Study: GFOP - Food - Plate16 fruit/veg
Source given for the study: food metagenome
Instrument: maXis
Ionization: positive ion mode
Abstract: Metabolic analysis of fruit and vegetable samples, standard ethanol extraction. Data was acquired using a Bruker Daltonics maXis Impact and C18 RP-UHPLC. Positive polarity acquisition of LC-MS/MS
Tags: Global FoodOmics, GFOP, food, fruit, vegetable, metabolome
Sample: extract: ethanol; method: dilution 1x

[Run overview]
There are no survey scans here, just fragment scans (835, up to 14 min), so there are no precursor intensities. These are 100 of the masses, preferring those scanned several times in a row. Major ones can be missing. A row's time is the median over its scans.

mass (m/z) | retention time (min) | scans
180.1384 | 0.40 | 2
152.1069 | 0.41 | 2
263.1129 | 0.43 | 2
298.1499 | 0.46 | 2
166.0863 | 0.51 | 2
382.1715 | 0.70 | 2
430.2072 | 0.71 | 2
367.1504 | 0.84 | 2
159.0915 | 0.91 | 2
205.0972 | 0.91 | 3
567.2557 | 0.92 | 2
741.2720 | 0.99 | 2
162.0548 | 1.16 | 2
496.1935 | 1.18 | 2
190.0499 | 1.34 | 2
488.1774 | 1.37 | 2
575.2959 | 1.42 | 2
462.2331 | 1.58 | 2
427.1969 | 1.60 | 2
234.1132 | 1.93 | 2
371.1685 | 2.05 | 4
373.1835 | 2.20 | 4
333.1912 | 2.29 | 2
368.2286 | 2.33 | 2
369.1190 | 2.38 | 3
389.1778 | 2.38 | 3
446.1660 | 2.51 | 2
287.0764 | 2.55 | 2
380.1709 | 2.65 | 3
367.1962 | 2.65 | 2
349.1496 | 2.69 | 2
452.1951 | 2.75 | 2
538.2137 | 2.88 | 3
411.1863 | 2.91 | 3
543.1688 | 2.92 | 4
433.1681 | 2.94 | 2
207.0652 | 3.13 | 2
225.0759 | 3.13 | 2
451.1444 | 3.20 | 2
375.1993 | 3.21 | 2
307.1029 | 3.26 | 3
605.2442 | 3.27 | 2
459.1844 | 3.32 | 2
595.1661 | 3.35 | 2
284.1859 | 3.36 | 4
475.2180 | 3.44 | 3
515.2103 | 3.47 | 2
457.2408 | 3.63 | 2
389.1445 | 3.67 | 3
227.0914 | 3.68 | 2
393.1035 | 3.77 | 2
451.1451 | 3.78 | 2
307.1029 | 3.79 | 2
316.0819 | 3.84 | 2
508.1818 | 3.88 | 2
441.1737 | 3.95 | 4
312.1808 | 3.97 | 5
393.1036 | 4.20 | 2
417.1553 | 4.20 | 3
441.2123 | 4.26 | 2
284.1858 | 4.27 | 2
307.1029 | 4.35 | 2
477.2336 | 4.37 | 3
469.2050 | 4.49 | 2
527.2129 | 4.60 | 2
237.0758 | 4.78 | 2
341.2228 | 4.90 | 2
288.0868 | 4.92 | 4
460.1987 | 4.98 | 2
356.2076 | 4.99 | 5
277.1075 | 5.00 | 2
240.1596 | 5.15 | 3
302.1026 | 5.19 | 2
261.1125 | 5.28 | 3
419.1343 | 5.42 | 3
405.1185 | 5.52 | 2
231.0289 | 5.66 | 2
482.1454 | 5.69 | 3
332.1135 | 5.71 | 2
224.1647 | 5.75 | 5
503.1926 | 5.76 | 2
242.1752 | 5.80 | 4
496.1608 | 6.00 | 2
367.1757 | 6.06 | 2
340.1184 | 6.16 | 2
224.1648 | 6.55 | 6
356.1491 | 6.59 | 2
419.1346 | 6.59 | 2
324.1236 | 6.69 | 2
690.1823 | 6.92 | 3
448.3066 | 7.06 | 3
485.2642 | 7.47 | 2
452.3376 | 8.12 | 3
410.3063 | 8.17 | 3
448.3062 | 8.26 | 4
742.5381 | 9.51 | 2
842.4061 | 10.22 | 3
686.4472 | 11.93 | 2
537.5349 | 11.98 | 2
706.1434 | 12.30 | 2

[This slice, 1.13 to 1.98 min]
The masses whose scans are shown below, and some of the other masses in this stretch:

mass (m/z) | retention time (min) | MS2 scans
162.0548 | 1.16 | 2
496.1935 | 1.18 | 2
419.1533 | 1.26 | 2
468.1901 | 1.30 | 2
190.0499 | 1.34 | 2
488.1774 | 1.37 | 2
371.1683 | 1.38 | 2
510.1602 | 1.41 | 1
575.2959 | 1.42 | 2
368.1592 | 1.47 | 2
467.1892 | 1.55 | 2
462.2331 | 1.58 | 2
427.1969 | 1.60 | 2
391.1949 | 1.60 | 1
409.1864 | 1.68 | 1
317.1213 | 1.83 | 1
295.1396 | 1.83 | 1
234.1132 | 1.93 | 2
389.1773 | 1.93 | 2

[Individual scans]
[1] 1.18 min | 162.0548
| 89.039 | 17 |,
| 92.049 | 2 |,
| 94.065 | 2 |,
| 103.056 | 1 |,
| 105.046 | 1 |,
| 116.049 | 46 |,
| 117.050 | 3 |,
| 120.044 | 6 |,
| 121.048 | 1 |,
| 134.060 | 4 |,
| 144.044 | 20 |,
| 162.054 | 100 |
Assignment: C9H8NO2+; most likely C9H7NO2 as [M+H]+. No structure assigned. Confidence 1.00. Class: Quinolines and derivatives.
Peaks: 162.054 C9H8NO2+ (precursor); 144.044 C9H6NO+; 134.060 C8H8NO+; 120.044 C7H6NO+; 116.049 C8H6N+; 92.049 C6H6N+; 89.039 C7H5+

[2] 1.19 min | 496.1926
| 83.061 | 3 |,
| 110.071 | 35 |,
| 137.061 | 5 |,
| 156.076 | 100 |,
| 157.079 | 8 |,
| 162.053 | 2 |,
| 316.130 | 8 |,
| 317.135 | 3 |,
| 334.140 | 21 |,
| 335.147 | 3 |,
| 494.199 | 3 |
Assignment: C22H30N3O10+; most likely C22H29N3O10 as [M+H]+. No structure assigned. Confidence 0.98. Class: Carboxylic acids and derivatives.
Structure candidates for C22H29N3O10 [M+H]+, most likely first: 0.13 COc1ccc(CCC(=O)NC(Cc2cnc[nH]2)C(=O)O)c(OC2OC(CO)C(O)C(O)C2O)c1 (in silico); 0.06 COc1cc(CCC(=O)NC(Cc2cnc[nH]2)C(=O)O)ccc1OC1OC(CO)C(O)C(O)C1O (in silico); 0.81 other
Peaks: 334.140 C16H20N3O5+; 316.130 C16H18N3O4+; 156.076 C6H10N3O2+; 110.071 C5H8N3+

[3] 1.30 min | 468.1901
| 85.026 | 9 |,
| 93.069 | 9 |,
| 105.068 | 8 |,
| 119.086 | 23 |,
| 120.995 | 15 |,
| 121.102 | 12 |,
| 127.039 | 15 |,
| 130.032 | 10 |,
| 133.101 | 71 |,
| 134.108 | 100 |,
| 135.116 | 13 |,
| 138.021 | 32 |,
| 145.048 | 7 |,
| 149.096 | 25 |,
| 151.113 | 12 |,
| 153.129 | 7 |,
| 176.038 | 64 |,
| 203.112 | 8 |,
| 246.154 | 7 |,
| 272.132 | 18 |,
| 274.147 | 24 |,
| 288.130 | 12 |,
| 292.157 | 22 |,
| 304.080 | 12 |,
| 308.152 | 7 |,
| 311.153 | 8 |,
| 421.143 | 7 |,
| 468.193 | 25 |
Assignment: Precursor loses C6H8O6 to 292.157. Small ions: 149.096 C10H13O+, 133.101 C10H13+, 127.039 C6H7O3+, 119.086 C9H11+.

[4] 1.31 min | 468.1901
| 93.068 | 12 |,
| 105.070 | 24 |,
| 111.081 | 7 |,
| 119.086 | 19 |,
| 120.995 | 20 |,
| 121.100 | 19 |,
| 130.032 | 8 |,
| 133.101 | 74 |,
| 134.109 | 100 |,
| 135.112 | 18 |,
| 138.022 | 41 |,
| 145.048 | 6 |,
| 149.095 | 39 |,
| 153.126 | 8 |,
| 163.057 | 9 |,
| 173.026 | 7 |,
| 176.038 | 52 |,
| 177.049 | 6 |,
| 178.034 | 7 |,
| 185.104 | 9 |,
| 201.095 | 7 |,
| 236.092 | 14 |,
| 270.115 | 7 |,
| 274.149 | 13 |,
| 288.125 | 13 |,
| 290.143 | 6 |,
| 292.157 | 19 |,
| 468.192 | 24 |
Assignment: Precursor loses C6H8O6 to 292.157, C6H12O6 to 288.125. Small ions: 133.101 C10H13+, 119.086 C9H11+, 111.081 C7H11O+, 105.070 C8H9+.

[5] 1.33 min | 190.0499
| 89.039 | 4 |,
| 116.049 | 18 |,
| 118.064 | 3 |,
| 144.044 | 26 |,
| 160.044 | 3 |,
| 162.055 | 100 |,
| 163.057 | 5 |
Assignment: [M+H]+ of C10H7NO3, probably Kynurenic acid, O=C(O)c1cc(=O)c2ccccc2[nH]1. Confidence 0.79. Class: Quinolines and derivatives.
Structure candidates for C10H7NO3 [M+H]+, most likely first: 0.79 Kynurenic acid, O=C(O)c1cc(=O)c2ccccc2[nH]1; 0.05 8-hydroxy-2-quinolinecarboxylic acid, O=C(O)c1ccc2cccc(O)c2n1; 0.16 other
Peaks: 162.055 C9H8NO2+; 144.044 C9H6NO+; 116.049 C8H6N+

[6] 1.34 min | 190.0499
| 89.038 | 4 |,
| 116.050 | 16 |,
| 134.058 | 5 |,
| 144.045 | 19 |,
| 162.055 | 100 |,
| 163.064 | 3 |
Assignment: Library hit: Kynurenic acid; C10H7NO3; [M+H]+; O=C(O)c1cc(=O)c2ccccc2[nH]1. The spectrum does not separate it from 1-oxo-1,2-dihydroisoquinoline-3-carboxylic acid (O=C(O)c1cc2ccccc2c(=O)[nH]1).
Peaks: 162.055 C9H8NO2+; 144.045 C9H6NO+; 116.050 C8H6N+; 89.038 C7H5+

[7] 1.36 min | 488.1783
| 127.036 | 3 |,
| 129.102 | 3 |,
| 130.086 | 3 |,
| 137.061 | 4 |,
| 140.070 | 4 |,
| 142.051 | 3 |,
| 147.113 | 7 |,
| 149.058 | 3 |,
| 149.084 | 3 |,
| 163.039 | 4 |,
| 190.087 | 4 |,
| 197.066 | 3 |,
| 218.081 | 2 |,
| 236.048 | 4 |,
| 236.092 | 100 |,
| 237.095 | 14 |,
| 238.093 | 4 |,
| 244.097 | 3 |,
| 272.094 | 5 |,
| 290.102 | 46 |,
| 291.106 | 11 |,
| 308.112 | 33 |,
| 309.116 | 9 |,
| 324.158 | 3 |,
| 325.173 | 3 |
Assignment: C21H30NO12+; most likely C21H29NO12 as [M+H]+. No structure assigned. Confidence 0.84.
Peaks: 308.112 C15H18NO6+; 290.102 C15H16NO5+; 236.092 C12H14NO4+; 190.087 C11H12NO2+

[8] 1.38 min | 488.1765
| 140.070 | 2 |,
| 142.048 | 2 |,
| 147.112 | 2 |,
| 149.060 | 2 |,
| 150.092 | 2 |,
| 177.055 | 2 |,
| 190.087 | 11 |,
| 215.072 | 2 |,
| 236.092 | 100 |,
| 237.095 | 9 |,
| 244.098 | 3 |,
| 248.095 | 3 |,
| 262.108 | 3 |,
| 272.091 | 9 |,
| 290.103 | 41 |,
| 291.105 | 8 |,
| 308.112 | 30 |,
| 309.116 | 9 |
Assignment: C21H30NO12+; most likely C21H29NO12 as [M+H]+. No structure assigned. Confidence 0.85.
Peaks: 308.112 C15H18NO6+; 290.103 C15H16NO5+; 236.092 C12H14NO4+; 190.087 C11H12NO2+

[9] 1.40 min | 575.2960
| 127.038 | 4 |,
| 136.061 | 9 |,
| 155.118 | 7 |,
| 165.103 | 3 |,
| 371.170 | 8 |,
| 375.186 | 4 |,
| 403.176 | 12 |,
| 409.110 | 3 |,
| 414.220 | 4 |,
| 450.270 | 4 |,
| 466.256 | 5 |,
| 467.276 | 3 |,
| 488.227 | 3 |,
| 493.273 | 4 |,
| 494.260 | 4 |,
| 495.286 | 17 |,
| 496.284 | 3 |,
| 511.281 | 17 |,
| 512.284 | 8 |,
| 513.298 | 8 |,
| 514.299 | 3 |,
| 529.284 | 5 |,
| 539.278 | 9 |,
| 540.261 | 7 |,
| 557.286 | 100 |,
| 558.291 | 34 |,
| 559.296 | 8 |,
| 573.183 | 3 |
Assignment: Precursor loses H2O to 557.286. Small ions: 155.118 C8H15N2O+.

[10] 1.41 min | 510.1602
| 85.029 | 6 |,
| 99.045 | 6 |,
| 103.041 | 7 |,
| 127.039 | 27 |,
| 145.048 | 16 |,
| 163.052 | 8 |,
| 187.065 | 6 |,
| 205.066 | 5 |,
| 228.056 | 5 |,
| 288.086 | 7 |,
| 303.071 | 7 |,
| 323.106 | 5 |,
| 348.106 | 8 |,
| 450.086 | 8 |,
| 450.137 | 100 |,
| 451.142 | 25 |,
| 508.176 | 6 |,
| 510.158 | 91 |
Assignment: Comes out with scan 7, and together they fit one molecule, C21H29NO12, as [M+H]+ there and [M+Na]+ here. That would make the ion C21H29NNaO12+.
Peaks: 510.158 C21H29NNaO12+ (precursor); 450.137 C19H25NNaO10+; 303.071 C12H15O9+; 288.086 C15H14NO5+; 205.066 C15H9O+; 145.048 C4H10NaO4+; 127.039 C6H7O3+; 99.045 C5H7O2+; 85.029 C4H5O2+

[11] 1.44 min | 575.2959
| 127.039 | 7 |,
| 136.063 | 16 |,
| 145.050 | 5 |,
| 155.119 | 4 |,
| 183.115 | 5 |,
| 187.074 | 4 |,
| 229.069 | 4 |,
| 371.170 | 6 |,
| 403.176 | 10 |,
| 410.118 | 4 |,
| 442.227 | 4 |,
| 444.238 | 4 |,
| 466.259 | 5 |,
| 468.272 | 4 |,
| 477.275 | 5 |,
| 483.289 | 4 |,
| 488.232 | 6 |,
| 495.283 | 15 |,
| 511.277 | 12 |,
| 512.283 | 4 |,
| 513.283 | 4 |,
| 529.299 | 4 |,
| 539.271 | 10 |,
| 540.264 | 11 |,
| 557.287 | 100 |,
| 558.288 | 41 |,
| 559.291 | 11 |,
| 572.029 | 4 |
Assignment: Small ions: 145.050 C6H9O4+, 127.039 C6H7O3+.

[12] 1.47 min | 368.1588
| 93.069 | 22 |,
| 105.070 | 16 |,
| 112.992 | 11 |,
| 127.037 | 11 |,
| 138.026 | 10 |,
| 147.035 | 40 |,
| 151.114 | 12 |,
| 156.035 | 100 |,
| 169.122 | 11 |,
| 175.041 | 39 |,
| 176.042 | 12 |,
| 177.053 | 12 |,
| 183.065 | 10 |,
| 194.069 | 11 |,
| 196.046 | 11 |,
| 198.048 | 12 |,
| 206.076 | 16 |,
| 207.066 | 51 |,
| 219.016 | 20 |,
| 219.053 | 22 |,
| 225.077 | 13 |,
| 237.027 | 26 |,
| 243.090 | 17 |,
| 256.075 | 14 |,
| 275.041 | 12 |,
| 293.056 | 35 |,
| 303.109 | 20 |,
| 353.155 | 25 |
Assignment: Small ions: 169.122 C10H17O2+, 105.070 C8H9+.

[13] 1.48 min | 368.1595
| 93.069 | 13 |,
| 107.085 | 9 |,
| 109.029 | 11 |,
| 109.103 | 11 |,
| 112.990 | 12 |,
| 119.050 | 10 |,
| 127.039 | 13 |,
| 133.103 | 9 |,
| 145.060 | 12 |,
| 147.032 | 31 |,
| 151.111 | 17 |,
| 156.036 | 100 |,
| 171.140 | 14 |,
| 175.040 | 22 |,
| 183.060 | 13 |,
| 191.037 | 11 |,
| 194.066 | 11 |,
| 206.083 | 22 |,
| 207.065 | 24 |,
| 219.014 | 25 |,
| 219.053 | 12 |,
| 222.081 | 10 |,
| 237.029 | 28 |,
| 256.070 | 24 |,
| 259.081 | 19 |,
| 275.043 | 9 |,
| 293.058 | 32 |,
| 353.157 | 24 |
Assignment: Small ions: 127.039 C6H7O3+, 107.085 C8H11+.

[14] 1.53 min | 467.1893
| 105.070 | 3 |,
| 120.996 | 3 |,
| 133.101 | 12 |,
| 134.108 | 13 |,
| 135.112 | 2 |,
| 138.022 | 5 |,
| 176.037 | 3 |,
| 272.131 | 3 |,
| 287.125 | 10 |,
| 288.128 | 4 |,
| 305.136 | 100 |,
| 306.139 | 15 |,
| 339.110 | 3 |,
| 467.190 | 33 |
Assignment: C21H32NaO10+; most likely C21H32O10 as [M+Na]+. No structure assigned. Confidence 0.94.
Peaks: 467.190 C21H32NaO10+ (precursor); 305.136 C15H22NaO5+; 287.125 C15H20NaO4+; 134.108 C10H14+•; 133.101 C10H13+

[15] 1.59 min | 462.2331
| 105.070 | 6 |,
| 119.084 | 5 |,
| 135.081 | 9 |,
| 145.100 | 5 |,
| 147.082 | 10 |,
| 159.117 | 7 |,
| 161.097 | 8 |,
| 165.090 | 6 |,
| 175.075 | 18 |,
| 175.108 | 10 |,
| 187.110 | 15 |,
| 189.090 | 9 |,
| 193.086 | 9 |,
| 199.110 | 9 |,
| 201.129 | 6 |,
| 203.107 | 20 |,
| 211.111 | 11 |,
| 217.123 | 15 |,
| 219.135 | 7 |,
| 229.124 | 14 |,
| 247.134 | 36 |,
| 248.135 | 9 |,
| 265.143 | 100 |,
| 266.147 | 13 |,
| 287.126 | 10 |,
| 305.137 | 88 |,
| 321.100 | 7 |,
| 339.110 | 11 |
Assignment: Elutes with scan 14, and the two masses fit one molecule, C21H32O10, as [M+Na]+ there and [M+NH4]+ here. So this ion is probably C21H36NO10+.
Structure candidates for C21H32O10 [M+NH4]+, most likely first: 0.19 dihydrophaseic acid 4-O-glucoside, CC(C=CC1(O)C2(C)COC1(C)CC(OC1OC(CO)C(O)C(O)C1O)C2)=CC(=O)O; 0.81 other
Peaks: 265.143 C15H21O4+; 247.134 C15H19O3+; 217.123 C14H17O2+; 211.111 C15H15O+; 203.107 C13H15O2+; 193.086 C11H13O3+; 189.090 C12H13O2+; 175.075 C11H11O2+; 159.117 C12H15+; 135.081 C9H11O+; 105.070 C8H9+

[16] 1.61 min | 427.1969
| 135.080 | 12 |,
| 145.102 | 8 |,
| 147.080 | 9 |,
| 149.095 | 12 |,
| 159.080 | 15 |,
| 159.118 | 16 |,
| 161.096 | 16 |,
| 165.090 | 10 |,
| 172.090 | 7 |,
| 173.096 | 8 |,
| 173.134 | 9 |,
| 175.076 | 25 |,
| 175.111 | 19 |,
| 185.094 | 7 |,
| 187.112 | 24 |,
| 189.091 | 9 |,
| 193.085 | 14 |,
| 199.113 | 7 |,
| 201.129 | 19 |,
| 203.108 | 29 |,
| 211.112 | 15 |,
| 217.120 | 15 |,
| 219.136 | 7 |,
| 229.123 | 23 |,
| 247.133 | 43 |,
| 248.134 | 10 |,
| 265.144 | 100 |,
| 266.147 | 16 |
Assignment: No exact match. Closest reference: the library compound, CC(C=CC1(O)C2(C)COC1(C)CC(OC1OC(CO)C(O)C(O)C1O)C2)=CC(=O)O ([M+H]+ 445.2068), shifted by -18.0106 (-H2O). That gives C21H31O9+. The scaffold is a hypothesis.
Peaks: 265.144 C15H21O4+; 247.133 C15H19O3+; 229.123 C15H17O2+; 211.112 C15H15O+; 193.085 C11H13O3+; 189.091 C12H13O2+; 187.112 C13H15O+; 175.076 C11H11O2+; 173.096 C12H13O+; 161.096 C11H13O+; 159.118 C12H15+; 159.080 C11H11O+; 147.080 C10H11O+; 145.102 C11H13+; 135.080 C9H11O+

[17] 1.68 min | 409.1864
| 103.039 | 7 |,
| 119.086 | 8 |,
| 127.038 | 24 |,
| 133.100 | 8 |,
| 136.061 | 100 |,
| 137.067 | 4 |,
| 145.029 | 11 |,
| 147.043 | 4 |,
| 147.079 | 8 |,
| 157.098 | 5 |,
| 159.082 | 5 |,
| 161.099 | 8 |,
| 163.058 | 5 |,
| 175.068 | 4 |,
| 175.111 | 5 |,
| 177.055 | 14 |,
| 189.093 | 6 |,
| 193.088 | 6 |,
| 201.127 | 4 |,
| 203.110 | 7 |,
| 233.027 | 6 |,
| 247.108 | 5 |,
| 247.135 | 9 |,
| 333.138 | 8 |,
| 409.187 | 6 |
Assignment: Small ions: 119.086 C9H11+, 103.039 C4H7O3+.

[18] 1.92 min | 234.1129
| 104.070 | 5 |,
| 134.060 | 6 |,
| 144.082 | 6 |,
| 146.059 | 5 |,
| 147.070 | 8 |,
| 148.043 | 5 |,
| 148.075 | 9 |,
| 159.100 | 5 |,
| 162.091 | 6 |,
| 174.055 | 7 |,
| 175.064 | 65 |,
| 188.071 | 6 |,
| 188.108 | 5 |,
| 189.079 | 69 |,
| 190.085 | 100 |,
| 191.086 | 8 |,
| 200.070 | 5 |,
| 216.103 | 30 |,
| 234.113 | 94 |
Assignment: Best ion formula, uncertain: C13H16NO3+. This spectrum alone may not be enough to confirm it.

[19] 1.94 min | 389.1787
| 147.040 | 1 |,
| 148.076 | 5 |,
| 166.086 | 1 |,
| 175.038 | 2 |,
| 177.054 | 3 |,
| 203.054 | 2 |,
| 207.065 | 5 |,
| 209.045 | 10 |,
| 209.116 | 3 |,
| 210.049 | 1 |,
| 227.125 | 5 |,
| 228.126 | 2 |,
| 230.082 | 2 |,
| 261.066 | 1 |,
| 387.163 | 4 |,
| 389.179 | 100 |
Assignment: Precursor loses C6H10O5 to 227.125, C6H12O6 to 209.116.

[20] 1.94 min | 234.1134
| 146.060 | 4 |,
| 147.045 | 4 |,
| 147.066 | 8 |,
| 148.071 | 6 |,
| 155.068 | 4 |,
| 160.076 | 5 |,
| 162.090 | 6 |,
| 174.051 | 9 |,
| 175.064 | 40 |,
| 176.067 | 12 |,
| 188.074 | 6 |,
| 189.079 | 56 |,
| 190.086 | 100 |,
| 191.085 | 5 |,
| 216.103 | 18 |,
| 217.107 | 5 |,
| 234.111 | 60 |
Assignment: Precursor loses H2O to 216.103.

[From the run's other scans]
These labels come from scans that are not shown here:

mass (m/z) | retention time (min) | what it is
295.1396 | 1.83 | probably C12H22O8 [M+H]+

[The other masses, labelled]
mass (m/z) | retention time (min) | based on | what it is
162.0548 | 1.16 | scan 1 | probably C9H7NO2 [M+H]+
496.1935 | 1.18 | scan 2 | probably C22H29N3O10 [M+H]+
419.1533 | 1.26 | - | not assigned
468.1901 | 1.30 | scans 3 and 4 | not assigned
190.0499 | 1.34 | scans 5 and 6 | likely Kynurenic acid, C10H7NO3 [M+H]+
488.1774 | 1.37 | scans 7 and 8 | probably C21H29NO12 [M+H]+
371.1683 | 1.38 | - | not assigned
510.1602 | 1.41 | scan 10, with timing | probably [M+Na]+ of the molecule that gives 488.1774 (C21H29NO12)
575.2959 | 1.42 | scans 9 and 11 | not assigned
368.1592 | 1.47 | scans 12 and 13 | not assigned
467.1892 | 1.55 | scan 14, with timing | probably [M+Na]+ of the molecule that gives 462.2331 (C21H32O10)
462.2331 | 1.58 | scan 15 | probably C21H32O10 [M+NH4]+
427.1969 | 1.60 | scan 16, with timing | probably [M+H-H2O]+ of the molecule that gives 462.2331 (C21H32O10)
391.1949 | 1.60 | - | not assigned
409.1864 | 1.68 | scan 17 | not assigned
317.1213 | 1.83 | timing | probably [M+Na]+ of the molecule that gives 295.1396 (C12H22O8)
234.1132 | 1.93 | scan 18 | tentatively C13H16NO3+
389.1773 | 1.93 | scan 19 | not assigned

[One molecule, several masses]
- At 1.37 min, 2 masses probably come from one molecule, C21H29NO12: 488.1774 [M+H]+ and 510.1602 [M+Na]+.
- At 1.58 min, 3 masses probably come from one molecule, C21H32O10: 462.2331 [M+NH4]+, 467.1892 [M+Na]+ and 427.1969 [M+H-H2O]+.
- At 1.83 min, 2 masses probably come from one molecule, C12H22O8: 295.1396 [M+H]+ and 317.1213 [M+Na]+.